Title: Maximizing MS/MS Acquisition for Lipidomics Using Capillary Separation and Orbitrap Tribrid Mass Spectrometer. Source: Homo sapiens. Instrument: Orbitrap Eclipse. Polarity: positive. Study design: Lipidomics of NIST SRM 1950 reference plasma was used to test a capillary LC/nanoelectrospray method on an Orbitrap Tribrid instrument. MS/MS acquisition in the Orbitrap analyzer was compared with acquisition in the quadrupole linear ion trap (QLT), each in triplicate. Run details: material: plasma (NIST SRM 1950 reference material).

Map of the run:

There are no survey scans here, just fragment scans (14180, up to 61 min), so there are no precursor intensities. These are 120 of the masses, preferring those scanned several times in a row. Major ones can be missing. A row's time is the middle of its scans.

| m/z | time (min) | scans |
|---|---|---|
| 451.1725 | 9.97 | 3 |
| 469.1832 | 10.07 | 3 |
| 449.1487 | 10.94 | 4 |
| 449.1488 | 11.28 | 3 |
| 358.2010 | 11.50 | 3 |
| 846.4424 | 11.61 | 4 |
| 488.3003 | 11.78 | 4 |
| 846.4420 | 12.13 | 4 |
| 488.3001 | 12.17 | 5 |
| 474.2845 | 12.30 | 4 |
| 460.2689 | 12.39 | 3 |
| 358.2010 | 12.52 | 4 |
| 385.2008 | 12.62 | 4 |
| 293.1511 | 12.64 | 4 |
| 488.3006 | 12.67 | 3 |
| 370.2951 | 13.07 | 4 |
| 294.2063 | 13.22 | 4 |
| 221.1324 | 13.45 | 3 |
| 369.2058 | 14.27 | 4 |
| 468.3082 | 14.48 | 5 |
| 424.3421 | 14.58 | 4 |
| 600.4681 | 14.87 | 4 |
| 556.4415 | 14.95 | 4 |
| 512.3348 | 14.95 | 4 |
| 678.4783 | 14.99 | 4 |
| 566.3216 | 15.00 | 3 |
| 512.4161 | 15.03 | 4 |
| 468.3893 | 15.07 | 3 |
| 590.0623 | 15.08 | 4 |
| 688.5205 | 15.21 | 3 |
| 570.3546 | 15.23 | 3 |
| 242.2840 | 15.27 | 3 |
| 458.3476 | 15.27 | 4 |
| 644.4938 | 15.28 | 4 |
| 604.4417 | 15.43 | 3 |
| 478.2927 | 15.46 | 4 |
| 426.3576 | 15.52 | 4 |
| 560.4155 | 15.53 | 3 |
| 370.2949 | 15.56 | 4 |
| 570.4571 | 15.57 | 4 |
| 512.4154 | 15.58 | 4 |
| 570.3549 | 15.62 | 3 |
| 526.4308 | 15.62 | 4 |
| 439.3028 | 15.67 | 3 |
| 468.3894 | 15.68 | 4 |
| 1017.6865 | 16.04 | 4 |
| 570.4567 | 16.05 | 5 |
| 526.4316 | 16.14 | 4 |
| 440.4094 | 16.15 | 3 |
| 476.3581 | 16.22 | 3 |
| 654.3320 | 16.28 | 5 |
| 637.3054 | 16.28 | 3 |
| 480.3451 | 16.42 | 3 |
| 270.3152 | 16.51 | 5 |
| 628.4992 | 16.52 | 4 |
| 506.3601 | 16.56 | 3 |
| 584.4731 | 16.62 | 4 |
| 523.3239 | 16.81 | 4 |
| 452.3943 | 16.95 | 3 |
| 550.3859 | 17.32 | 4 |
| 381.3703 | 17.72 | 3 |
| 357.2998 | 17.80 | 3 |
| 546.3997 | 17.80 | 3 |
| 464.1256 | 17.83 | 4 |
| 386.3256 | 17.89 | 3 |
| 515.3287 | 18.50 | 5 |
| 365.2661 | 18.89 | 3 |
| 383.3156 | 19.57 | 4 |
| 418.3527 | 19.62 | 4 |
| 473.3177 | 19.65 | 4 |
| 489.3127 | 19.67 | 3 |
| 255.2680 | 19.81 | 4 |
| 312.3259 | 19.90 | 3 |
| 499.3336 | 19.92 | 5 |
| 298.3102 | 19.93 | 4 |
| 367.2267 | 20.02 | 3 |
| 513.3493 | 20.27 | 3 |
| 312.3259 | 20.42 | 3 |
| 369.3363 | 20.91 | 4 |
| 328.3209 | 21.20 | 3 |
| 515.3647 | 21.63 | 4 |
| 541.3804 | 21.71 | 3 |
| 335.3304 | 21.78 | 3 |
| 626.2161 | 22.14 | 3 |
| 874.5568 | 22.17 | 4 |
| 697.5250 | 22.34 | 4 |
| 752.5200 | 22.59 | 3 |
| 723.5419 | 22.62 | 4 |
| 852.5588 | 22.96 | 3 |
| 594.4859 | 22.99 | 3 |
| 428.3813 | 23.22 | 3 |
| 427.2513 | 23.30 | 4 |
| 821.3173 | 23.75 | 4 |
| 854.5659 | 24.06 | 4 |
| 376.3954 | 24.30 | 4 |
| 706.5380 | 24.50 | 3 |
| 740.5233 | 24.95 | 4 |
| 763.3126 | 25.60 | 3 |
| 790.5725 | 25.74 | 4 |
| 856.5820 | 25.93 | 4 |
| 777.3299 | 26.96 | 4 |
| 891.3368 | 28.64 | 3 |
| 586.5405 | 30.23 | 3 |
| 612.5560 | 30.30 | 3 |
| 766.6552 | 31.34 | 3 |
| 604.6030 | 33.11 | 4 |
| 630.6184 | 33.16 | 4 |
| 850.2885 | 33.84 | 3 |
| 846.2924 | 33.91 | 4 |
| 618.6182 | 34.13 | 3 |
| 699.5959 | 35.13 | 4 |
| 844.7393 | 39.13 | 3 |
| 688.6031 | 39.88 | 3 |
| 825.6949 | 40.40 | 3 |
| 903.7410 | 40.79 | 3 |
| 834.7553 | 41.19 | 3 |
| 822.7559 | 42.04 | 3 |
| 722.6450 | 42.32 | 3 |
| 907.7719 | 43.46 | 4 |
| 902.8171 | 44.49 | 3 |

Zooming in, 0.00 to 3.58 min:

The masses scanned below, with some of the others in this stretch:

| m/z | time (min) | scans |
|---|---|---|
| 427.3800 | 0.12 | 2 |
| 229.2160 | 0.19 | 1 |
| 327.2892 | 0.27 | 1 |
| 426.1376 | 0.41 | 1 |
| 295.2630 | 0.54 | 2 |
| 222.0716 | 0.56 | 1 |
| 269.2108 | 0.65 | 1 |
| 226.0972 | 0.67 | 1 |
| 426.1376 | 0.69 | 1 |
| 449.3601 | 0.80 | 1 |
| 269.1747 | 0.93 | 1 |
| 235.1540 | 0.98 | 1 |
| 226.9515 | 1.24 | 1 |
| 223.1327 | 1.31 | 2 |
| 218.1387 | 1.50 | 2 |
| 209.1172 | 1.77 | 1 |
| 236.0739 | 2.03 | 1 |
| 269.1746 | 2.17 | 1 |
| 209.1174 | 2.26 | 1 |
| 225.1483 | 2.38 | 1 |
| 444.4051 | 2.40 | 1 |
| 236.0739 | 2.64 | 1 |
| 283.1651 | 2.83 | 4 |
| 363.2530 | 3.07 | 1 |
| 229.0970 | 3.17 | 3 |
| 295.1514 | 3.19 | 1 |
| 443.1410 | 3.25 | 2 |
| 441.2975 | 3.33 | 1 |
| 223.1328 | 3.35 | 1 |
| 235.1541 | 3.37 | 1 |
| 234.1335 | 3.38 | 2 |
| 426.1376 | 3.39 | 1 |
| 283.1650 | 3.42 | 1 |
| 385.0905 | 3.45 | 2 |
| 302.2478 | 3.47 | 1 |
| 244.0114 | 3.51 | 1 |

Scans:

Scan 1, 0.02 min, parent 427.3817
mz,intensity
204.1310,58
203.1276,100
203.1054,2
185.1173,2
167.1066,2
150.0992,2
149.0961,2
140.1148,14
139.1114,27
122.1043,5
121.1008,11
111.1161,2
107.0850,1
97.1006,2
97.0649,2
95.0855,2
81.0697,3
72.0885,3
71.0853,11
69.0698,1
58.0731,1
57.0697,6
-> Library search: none. Formula: undetermined. Low-mass fragments fit 139.1114 C9H15O+, 121.1008 C9H13+, 71.0853 C5H11+, 57.0697 C4H9+.

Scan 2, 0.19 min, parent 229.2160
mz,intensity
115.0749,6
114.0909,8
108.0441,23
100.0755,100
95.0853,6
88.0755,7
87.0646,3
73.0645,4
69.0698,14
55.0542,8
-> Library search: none. Formula: undetermined. Low-mass fragments fit 115.0749 C6H11O2+, 69.0698 C5H9+, 55.0542 C4H7+.

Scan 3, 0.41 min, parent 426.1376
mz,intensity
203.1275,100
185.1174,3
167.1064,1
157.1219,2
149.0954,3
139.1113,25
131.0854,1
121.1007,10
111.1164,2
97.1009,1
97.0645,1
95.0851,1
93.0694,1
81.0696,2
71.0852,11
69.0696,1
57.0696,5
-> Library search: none. Ranked ion formulas (unconfirmed): C17H25NNaO10+, score 0.49; C23H24NO5S+, score 0.27. Low-mass fragments fit 139.1113 C9H15O+, 121.1007 C9H13+, 71.0852 C5H11+.

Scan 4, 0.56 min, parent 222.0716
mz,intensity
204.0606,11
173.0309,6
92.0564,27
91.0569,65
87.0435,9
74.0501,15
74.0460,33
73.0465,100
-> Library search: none. Formula: undetermined. Precursor loses H2O to 204.0606. Low-mass fragments fit 87.0435 C4H7O2+.

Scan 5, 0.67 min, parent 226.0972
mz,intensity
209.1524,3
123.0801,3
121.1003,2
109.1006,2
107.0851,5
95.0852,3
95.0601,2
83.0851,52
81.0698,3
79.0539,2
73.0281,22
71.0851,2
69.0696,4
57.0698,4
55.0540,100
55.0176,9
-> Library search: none. Formula: undetermined. Low-mass fragments fit 83.0851 C6H11+, 55.0540 C4H7+, 55.0176 C3H3O+.

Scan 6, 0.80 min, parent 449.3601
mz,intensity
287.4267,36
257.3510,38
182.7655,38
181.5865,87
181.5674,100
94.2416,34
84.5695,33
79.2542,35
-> Best ion formula, uncertain: C26H50NaO4+. This ion alone may not settle the call. Much of the strong signal is not assigned to this ion.

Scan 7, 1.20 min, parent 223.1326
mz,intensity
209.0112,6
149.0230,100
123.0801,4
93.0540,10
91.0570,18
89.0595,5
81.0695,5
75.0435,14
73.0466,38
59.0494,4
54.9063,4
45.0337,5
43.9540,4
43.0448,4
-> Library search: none. Formula: undetermined. Low-mass fragments fit 93.0540 C3H9O3+, 75.0435 C3H7O2+, 45.0337 C2H5O+.

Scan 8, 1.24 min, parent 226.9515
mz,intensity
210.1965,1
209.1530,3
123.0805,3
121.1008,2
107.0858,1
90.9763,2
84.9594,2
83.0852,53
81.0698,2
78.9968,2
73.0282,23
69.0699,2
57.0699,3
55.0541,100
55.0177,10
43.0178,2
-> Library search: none. Formula: undetermined.

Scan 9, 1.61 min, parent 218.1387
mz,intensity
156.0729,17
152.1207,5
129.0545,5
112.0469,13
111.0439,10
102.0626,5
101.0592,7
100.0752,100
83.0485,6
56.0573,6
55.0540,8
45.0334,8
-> Composition C10H20NO4+; not identified further. Estimated probability 1.00.
Annotated peaks:
  m/z 45.0334 C2H5O+
  m/z 55.0540 C4H7+
  m/z 83.0485 C5H7O+
  m/z 100.0752 C5H10NO+
  m/z 101.0592 C5H9O2+
  m/z 111.0439 C6H7O2+
  m/z 129.0545 C6H9O3+

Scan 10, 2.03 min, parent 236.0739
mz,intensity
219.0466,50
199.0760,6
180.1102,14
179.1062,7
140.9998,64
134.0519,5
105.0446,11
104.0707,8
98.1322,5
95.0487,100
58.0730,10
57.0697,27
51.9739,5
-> Diphenylsulfone, O=S(=O)(c1ccccc1)c1ccccc1 or a close isomer (C12H10O2S, [M+NH4]+). Estimated probability 0.95. Class: Benzene and substituted derivatives.
Annotated peaks:
  m/z 57.0697 C4H9+
  m/z 95.0487 C6H7O+
  m/z 140.9998 C6H5O2S+
  m/z 219.0466 C12H11O2S+
Possible structures for C12H10O2S [M+NH4]+ (probability):
  Diphenylsulfone, O=S(=O)(c1ccccc1)c1ccccc1 (0.47)
  something else (0.53)

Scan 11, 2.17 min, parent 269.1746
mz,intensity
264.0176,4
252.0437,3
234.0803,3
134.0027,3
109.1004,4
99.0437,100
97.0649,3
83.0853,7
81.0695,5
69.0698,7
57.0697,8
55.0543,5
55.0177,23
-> Composition C15H25O4+; not identified further. Estimated probability 0.99.
Annotated peaks:
  m/z 55.0177 C3H3O+
  m/z 55.0543 C4H7+
  m/z 57.0697 C4H9+
  m/z 69.0698 C5H9+
  m/z 81.0695 C6H9+
  m/z 83.0853 C6H11+
  m/z 99.0437 C5H7O2+

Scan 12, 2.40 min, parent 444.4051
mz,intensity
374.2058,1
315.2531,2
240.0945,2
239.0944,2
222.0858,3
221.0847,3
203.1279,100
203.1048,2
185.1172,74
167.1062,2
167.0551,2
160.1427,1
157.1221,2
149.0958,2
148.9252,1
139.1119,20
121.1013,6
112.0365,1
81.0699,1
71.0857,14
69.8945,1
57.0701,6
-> Ion C26H54NO4+, likely [M+NH4]+ of C26H50O4; structure open. Estimated probability 0.96. Class: Fatty Acyls.
Annotated peaks:
  m/z 57.0701 C4H9+
  m/z 71.0857 C5H11+
  m/z 121.1013 C9H13+
  m/z 139.1119 C9H15O+
  m/z 185.1172 C10H17O3+
  m/z 203.1279 C10H19O4+
Possible structures for C26H50O4 [M+NH4]+ (probability):
  bis (2ethylhexyl) sebacate, CCCCC(CC)COC(=O)CCCCCCCCC(=O)OCC(CC)CCCC (0.22)
  Dioctyl sebacate, CCCCCCCCOC(=O)CCCCCCCCC(=O)OCCCCCCCC (0.08)
  something else (0.70)

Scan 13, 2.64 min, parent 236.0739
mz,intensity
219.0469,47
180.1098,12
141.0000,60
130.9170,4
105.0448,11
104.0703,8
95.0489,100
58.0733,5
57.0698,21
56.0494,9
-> Diphenylsulfone, O=S(=O)(c1ccccc1)c1ccccc1 or a close isomer (C12H10O2S, [M+NH4]+). Estimated probability 0.96. Class: Benzene and substituted derivatives.
Annotated peaks:
  m/z 57.0698 C4H9+
  m/z 95.0489 C6H7O+
  m/z 141.0000 C6H5O2S+
  m/z 219.0469 C12H11O2S+
Possible structures for C12H10O2S [M+NH4]+ (probability):
  Diphenylsulfone, O=S(=O)(c1ccccc1)c1ccccc1 (0.48)
  something else (0.52)

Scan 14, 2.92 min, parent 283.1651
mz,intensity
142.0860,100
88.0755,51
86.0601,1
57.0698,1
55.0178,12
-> Best ion formula, uncertain: C14H23N2O4+. Estimated probability 0.74.
Annotated peaks:
  m/z 55.0178 C3H3O+
  m/z 88.0755 C4H10NO+
  m/z 142.0860 C7H12NO2+

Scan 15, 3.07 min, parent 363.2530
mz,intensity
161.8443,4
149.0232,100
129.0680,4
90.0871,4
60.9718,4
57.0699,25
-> Ion C22H35O4+, likely [M+H]+ of C22H34O4; structure open. Estimated probability 0.94. Class: Benzene and substituted derivatives.
Annotated peaks:
  m/z 57.0699 C4H9+
  m/z 149.0232 C8H5O3+

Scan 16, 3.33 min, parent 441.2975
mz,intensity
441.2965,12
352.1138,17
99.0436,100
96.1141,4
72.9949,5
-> [M+Na]+ of C26H42O4, probably Maxacalcitol, C=C1C(=CC=C2CCCC3(C)C2CCC3C(C)OCCC(C)(C)O)CC(O)CC1O. Estimated probability 0.71.
Annotated peaks:
  m/z 99.0436 C5H7O2+
  m/z 441.2965 C26H42NaO4+ precursor
Possible structures for C26H42O4 [M+Na]+ (probability):
  Maxacalcitol, C=C1C(=CC=C2CCCC3(C)C2CCC3C(C)OCCC(C)(C)O)CC(O)CC1O (0.71)
  something else (0.29)

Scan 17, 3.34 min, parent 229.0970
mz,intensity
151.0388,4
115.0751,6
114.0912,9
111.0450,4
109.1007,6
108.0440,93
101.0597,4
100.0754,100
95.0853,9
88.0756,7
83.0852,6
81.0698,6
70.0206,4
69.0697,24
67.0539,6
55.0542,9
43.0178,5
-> Best ion formula, uncertain: C13H13N2O2+. A better scan would help confirm this. Estimated probability 0.78.
Annotated peaks:
  m/z 43.0178 C2H3O+
  m/z 55.0542 C4H7+
  m/z 67.0539 C5H7+
  m/z 69.0697 C5H9+
  m/z 81.0698 C6H9+
  m/z 101.0597 C5H9O2+
  m/z 108.0440 C6H6NO+

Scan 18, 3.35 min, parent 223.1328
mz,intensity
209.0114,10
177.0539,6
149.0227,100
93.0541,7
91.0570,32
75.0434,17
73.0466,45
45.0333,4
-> Best ion formula, uncertain: C13H19O3+. This spectrum alone may not be enough to confirm it. Much of the strong signal is not assigned to this ion.

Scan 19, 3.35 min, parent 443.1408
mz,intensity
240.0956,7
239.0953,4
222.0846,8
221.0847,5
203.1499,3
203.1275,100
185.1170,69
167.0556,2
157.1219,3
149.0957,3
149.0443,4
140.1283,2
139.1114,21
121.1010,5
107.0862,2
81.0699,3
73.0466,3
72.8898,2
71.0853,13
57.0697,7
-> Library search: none. Formula: undetermined. Low-mass fragments fit 139.1114 C9H15O+, 121.1010 C9H13+, 71.0853 C5H11+, 57.0697 C4H9+.

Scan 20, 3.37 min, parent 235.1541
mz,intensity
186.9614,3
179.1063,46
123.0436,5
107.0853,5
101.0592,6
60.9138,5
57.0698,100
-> Ion C11H23O5+, likely [M+H]+ of C11H22O5; structure open. Estimated probability 0.85.
Annotated peaks:
  m/z 57.0698 C4H9+
  m/z 101.0592 C5H9O2+
  m/z 107.0853 C8H11+
  m/z 123.0436 C7H7O2+

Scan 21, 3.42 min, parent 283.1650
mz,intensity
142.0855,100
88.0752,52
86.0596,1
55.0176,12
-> Best ion formula, uncertain: C14H23N2O4+. Estimated probability 0.74.
Annotated peaks:
  m/z 55.0176 C3H3O+
  m/z 88.0752 C4H10NO+
  m/z 142.0855 C7H12NO2+

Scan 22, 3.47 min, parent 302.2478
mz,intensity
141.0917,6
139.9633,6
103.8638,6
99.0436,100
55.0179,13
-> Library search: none. Formula: undetermined. Low-mass fragments fit 99.0436 C5H7O2+, 55.0179 C3H3O+.

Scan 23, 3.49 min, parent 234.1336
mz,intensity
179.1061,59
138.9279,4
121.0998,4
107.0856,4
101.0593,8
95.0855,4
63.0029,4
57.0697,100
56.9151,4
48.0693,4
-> Best ion formula, uncertain: C10H20NO5+. A better scan would help confirm this. Estimated probability 0.79.
Annotated peaks:
  m/z 57.0697 C4H9+
  m/z 95.0855 C7H11+
  m/z 101.0593 C5H9O2+
  m/z 107.0856 C8H11+
  m/z 121.0998 C9H13+

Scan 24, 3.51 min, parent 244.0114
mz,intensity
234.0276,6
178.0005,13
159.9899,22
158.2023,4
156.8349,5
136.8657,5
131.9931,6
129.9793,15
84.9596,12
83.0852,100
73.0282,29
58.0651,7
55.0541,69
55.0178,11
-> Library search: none. Formula: undetermined. Low-mass fragments fit 73.0282 C3H5O2+, 58.0651 C3H8N+, 55.0178 C3H3O+.

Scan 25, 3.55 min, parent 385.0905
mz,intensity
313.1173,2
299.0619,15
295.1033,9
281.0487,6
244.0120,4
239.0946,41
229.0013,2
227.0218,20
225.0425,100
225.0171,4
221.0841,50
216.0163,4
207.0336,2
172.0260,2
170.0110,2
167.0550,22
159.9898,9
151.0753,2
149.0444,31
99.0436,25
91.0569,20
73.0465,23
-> Reads as siloxane background ion. Estimated probability 0.95.

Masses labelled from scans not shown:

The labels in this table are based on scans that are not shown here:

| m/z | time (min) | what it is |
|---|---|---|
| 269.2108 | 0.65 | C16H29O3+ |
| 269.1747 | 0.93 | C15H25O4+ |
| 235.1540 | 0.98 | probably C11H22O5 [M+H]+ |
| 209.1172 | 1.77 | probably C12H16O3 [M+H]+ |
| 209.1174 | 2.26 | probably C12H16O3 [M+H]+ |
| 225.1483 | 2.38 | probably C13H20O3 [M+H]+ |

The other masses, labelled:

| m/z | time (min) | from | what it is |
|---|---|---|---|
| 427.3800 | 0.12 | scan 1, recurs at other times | unknown (perhaps background, or a peak's tail) |
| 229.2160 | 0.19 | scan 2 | unknown |
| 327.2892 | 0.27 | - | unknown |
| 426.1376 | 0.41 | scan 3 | unknown |
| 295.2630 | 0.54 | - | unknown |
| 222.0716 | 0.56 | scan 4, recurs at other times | unknown (perhaps background, or a peak's tail) |
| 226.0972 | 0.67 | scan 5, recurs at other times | unknown (perhaps background, or a peak's tail) |
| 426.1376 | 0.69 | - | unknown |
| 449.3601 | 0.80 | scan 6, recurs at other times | tentatively C26H50NaO4+ (the spectrum may be mixed) (perhaps background, or a peak's tail) |
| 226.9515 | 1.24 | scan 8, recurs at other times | unknown (perhaps background, or a peak's tail) |
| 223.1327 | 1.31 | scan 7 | unknown |
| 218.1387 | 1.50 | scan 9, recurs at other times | C10H20NO4+ (perhaps background, or a peak's tail) |
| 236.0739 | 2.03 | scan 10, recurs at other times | Diphenylsulfone or an isomer, C12H10O2S [M+NH4]+, usually a lab contaminant (perhaps background, or a peak's tail) |
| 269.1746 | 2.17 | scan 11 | C15H25O4+ |
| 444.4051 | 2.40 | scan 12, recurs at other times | probably C26H50O4 [M+NH4]+ (perhaps background, or a peak's tail) |
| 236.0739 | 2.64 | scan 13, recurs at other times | Diphenylsulfone or an isomer, C12H10O2S [M+NH4]+, usually a lab contaminant (perhaps background, or a peak's tail) |
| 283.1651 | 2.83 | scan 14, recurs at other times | tentatively C14H23N2O4+ (perhaps background, or a peak's tail) |
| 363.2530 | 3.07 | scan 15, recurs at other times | probably C22H34O4 [M+H]+ (perhaps background, or a peak's tail) |
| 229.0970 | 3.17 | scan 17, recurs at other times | tentatively C13H13N2O2+ (perhaps background, or a peak's tail) |
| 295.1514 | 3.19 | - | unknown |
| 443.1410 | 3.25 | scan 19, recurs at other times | unknown (perhaps background, or a peak's tail) |
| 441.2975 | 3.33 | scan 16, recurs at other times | likely Maxacalcitol, C26H42O4 [M+Na]+ (perhaps background, or a peak's tail) |
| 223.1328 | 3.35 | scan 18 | tentatively C13H19O3+ (the spectrum may be mixed) |
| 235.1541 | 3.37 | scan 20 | probably C11H22O5 [M+H]+ |
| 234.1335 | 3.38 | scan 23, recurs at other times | tentatively C10H20NO5+ (perhaps background, or a peak's tail) |
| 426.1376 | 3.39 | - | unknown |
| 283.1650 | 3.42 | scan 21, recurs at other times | tentatively C14H23N2O4+ (perhaps background, or a peak's tail) |
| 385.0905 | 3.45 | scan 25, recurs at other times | probably a siloxane background ion (perhaps background, or a peak's tail) |
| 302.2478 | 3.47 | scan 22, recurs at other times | unknown (perhaps background, or a peak's tail) |
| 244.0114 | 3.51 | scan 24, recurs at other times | unknown (perhaps background, or a peak's tail) |